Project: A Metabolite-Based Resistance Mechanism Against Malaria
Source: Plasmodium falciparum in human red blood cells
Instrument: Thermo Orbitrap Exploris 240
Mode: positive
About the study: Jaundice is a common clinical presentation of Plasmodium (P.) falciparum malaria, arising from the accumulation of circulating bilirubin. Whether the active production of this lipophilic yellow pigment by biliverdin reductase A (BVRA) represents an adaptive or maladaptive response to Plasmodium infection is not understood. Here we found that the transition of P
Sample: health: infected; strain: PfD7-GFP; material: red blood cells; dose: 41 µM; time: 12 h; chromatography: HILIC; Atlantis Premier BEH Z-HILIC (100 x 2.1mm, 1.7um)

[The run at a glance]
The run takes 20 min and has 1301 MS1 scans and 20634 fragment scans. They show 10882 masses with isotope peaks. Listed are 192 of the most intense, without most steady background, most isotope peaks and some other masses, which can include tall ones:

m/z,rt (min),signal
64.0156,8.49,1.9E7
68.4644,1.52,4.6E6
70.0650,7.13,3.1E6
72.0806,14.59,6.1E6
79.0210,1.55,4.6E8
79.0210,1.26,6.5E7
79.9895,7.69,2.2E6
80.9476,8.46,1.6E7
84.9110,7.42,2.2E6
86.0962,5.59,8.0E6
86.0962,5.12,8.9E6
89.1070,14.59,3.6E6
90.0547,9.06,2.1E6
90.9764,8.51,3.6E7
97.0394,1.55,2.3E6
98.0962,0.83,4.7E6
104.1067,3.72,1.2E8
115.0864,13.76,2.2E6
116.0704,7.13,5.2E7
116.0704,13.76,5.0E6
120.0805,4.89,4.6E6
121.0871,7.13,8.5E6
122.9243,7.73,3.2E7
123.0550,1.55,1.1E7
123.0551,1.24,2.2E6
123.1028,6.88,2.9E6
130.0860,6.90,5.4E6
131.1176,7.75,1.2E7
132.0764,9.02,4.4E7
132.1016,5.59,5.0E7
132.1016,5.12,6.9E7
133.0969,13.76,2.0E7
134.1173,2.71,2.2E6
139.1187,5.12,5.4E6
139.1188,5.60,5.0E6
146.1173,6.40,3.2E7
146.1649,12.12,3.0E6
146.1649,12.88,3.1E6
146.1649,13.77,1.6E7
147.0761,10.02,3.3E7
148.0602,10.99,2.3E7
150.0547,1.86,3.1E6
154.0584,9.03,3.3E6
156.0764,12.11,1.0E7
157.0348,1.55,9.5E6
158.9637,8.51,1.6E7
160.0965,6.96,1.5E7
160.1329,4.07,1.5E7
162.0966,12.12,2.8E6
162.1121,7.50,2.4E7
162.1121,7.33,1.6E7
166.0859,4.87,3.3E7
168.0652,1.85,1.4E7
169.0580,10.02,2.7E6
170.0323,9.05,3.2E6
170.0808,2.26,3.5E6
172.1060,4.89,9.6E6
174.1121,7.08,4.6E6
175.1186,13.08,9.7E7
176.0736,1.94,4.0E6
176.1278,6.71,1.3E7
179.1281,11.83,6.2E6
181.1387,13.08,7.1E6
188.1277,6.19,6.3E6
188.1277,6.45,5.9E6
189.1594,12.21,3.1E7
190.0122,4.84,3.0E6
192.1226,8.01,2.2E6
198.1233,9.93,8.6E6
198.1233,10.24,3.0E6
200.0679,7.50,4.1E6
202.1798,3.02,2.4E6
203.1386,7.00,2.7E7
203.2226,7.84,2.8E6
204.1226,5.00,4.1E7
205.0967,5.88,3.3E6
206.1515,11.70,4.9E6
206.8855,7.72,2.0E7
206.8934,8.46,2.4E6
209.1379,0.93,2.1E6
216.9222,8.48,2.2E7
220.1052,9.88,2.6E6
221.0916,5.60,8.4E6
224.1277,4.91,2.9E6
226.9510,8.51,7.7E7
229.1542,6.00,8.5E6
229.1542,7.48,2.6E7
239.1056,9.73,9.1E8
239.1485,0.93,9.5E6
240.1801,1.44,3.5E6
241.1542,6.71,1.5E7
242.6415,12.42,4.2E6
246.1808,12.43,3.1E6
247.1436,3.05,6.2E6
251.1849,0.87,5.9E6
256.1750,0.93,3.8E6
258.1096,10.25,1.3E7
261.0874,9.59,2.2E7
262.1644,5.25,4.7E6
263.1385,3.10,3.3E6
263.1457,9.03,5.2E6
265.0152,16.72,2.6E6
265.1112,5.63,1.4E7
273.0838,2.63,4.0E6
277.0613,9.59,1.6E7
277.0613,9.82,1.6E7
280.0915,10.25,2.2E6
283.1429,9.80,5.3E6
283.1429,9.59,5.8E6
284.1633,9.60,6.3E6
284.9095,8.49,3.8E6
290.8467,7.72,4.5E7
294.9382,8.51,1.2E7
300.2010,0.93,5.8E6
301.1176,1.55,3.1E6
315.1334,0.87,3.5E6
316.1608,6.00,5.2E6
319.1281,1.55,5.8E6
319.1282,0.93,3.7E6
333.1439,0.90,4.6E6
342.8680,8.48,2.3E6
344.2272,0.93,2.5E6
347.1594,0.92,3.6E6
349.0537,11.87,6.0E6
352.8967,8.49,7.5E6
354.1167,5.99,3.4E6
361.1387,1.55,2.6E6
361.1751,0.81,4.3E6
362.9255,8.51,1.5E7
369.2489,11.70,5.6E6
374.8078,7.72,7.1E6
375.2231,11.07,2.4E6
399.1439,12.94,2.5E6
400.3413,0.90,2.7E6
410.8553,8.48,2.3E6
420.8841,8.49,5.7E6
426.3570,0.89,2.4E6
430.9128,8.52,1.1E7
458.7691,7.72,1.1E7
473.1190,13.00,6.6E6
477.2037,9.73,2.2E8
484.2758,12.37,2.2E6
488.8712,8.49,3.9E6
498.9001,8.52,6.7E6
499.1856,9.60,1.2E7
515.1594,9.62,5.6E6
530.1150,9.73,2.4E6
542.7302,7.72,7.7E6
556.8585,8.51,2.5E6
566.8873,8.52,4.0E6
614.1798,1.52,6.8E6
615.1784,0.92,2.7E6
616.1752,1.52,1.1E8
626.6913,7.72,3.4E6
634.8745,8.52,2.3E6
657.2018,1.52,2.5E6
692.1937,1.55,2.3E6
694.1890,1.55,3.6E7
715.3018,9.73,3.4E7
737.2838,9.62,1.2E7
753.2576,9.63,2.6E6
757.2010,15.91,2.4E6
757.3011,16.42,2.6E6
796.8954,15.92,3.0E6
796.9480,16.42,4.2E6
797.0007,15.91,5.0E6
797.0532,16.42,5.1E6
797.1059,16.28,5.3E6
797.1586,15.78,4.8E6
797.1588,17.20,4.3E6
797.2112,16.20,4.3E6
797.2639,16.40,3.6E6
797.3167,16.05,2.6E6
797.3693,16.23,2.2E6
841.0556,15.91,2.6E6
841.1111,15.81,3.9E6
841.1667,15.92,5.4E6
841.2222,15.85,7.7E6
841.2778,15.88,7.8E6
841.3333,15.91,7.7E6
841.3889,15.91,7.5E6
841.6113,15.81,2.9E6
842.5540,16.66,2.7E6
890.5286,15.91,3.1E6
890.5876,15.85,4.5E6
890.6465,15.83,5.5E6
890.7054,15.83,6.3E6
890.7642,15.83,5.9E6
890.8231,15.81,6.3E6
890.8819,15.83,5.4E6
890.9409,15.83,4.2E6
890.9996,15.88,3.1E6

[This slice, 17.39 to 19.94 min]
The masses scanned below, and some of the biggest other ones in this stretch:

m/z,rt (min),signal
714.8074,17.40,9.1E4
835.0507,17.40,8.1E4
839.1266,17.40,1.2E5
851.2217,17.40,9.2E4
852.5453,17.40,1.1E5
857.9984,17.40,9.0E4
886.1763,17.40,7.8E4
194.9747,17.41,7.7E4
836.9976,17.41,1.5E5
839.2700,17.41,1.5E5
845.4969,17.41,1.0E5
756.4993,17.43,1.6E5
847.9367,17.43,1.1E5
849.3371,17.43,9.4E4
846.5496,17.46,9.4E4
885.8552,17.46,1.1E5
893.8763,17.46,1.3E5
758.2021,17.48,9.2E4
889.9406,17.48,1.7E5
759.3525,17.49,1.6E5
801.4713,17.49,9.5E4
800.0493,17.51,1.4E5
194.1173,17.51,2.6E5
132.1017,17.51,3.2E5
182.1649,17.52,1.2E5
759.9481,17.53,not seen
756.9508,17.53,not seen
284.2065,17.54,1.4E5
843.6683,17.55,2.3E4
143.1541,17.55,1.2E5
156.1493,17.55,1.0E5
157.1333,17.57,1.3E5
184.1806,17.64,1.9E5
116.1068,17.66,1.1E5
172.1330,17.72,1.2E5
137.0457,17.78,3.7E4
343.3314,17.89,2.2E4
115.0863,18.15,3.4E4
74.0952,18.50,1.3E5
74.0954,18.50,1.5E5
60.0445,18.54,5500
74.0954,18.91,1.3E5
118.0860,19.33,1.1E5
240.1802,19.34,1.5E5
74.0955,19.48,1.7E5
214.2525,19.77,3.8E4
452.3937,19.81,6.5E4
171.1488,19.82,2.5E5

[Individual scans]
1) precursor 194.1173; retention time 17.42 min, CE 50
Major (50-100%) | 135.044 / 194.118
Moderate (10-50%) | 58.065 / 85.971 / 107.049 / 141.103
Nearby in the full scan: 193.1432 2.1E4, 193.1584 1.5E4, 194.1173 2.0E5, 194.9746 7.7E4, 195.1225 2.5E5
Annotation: Mass differences fit C3H9N to 135.044. By mass alone: 107.049 C7H7O+, 58.065 C3H8N+.

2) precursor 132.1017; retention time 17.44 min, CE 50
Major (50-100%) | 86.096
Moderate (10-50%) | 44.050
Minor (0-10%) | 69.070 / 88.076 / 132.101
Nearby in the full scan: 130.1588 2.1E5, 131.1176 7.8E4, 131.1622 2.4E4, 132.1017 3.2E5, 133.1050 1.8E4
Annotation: Mass differences fit CH2O2 to 86.096. [M+H]+ of C6H13NO2; probably Leucine, CC(C)CC(N)C(=O)O or a near isomer.

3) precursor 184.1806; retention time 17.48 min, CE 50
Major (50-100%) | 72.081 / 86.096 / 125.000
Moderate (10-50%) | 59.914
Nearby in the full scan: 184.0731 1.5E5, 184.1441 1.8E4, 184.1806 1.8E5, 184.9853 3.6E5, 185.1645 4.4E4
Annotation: Best ion formula, uncertain: C10H22N3+.

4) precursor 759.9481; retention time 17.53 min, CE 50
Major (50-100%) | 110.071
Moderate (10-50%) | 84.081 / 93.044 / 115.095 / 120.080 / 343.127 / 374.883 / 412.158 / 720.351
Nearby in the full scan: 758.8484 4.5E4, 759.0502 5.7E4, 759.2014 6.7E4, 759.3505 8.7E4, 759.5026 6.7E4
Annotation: By mass alone: 120.080 C8H10N+, 110.071 C5H8N3+, 93.044 C5H5N2+, 84.081 C5H10N+.

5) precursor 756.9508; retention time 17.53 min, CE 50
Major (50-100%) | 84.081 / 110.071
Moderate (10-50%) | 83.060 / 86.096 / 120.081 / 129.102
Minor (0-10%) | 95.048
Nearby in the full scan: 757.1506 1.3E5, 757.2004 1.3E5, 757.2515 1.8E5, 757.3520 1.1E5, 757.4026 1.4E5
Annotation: By mass alone: 129.102 C6H13N2O+, 120.081 C8H10N+, 110.071 C5H8N3+, 86.096 C5H12N+, 84.081 C5H10N+.

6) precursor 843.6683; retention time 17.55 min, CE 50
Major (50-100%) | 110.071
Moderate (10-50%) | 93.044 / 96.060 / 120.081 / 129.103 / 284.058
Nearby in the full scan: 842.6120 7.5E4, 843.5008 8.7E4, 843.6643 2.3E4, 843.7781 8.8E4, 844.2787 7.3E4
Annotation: By mass alone: 120.081 C8H10N+, 110.071 C5H8N3+, 93.044 C5H5N2+. The spectrum may be mixed.

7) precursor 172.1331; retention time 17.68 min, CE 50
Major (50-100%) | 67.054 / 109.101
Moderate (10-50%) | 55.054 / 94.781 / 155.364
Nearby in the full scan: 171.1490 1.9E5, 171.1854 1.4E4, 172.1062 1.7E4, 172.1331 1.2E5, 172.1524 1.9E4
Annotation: Ion formula C9H18NO2+; adduct and structure open.

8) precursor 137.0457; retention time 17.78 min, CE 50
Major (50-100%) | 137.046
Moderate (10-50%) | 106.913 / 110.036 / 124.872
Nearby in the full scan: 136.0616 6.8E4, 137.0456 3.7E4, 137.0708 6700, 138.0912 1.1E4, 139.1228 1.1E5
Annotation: Mass differences fit HCN to 110.036. Best ion formula, uncertain: C5H5N4O+.

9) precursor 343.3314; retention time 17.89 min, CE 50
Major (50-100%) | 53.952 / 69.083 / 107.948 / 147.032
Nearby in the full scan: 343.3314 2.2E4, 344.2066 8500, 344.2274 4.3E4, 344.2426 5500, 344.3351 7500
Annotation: Best ion formula, uncertain: C20H43N2O2+. Much of the strong signal is not assigned to this ion.

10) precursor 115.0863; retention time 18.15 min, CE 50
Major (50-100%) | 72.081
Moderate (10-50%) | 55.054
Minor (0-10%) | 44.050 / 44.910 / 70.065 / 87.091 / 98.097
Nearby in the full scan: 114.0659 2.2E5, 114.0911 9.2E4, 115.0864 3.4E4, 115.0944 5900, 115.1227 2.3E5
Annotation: Mass differences fit HNCO to 72.081. C5H11N2O+; most likely C5H10N2O as [M+H]+. No structure assigned. The spectrum may be mixed.

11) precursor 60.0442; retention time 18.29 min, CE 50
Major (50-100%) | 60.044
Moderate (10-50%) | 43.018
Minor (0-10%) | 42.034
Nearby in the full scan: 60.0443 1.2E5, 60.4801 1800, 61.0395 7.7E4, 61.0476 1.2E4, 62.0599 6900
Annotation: Mass differences fit NH3 to 43.018. Ion formula C2H6NO+; adduct and structure open.

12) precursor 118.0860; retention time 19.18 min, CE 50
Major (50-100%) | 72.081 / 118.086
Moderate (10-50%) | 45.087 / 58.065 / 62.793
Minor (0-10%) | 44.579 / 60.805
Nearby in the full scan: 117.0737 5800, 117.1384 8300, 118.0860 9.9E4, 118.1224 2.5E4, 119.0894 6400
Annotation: Mass differences fit CH2O2 to 72.081, C2H4O2 to 58.065. Ion formula C5H12NO2+; adduct and structure open. A better scan would help confirm this.

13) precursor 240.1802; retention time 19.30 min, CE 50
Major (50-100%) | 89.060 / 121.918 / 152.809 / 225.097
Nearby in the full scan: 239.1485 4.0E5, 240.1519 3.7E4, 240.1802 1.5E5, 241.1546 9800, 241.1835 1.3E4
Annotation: Best ion formula, uncertain: C10H26NO5+. Much of the strong signal is not assigned to this ion.

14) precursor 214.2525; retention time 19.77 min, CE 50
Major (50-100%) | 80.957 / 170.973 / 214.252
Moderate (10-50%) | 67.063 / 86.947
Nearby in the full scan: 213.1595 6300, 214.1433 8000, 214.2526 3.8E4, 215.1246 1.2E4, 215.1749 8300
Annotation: Best ion formula, uncertain: C14H32N+. Much of the strong signal is not assigned to this ion.

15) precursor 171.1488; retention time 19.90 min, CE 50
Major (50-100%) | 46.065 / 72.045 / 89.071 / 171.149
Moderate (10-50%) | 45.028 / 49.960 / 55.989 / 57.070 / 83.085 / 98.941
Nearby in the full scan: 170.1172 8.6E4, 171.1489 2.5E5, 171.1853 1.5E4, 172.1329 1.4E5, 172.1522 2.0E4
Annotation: Likely 3-Cyclohexyl-1,1-dimethylurea, CN(C)C(=O)NC1CCCCC1 (C9H18N2O, [M+H]+).
Candidates for C9H18N2O [M+H]+, with the chance of each:
3-Cyclohexyl-1,1-dimethylurea, CN(C)C(=O)NC1CCCCC1: 88%
none of these: 12%

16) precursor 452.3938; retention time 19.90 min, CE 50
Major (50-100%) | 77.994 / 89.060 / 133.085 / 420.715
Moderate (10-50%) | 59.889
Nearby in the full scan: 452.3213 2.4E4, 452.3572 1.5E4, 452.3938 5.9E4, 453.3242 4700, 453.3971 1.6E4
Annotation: Best ion formula, uncertain: C24H54NO6+.
Candidates for C24H50O6 [M+NH4]+, with the chance of each:
CCCCCCCCCCCCCCOCCOCCOCCOCCOCCO: 28%
none of these: 72%

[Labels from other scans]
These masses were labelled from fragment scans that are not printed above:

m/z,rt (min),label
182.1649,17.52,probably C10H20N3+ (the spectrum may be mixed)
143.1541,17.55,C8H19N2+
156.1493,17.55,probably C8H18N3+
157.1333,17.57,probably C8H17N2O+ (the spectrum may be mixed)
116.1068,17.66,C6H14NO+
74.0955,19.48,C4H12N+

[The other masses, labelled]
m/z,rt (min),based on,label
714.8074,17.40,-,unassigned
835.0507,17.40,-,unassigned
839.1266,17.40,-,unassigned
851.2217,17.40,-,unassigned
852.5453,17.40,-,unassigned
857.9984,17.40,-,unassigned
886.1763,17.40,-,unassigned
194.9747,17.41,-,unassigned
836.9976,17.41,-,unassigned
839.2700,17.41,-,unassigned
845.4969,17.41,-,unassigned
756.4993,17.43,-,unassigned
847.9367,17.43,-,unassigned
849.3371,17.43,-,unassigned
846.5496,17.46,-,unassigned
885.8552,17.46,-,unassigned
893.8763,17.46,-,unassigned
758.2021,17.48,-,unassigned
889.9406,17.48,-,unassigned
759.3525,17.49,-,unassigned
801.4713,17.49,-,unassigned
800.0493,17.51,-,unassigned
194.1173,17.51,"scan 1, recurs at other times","unassigned (perhaps background, or a peak's tail)"
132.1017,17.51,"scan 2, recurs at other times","likely Leucine or an isomer, C6H13NO2 [M+H]+ (perhaps background, or a peak's tail)"
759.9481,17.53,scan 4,unassigned
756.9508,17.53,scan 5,unassigned
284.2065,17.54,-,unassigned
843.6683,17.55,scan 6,unassigned
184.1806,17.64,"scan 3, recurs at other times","tentatively C10H22N3+ (perhaps background, or a peak's tail)"
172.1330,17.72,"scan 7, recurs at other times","C9H18NO2+ (perhaps background, or a peak's tail)"
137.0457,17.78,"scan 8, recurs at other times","tentatively C5H5N4O+ (perhaps background, or a peak's tail)"
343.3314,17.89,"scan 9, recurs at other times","tentatively C20H43N2O2+ (the spectrum may be mixed) (perhaps background, or a peak's tail)"
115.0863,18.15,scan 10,probably C5H10N2O [M+H]+ (the spectrum may be mixed)
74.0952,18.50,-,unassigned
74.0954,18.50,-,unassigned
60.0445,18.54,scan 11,C2H6NO+
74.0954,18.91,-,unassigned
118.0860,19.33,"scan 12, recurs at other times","probably C5H12NO2+ (perhaps background, or a peak's tail)"
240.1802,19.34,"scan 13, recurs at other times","tentatively C10H26NO5+ (the spectrum may be mixed) (perhaps background, or a peak's tail)"
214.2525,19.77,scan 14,tentatively C14H32N+ (the spectrum may be mixed)
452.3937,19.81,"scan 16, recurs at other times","tentatively C24H54NO6+ (perhaps background, or a peak's tail)"
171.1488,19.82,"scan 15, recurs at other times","likely 3-Cyclohexyl-1,1-dimethylurea, C9H18N2O [M+H]+ (perhaps background, or a peak's tail)"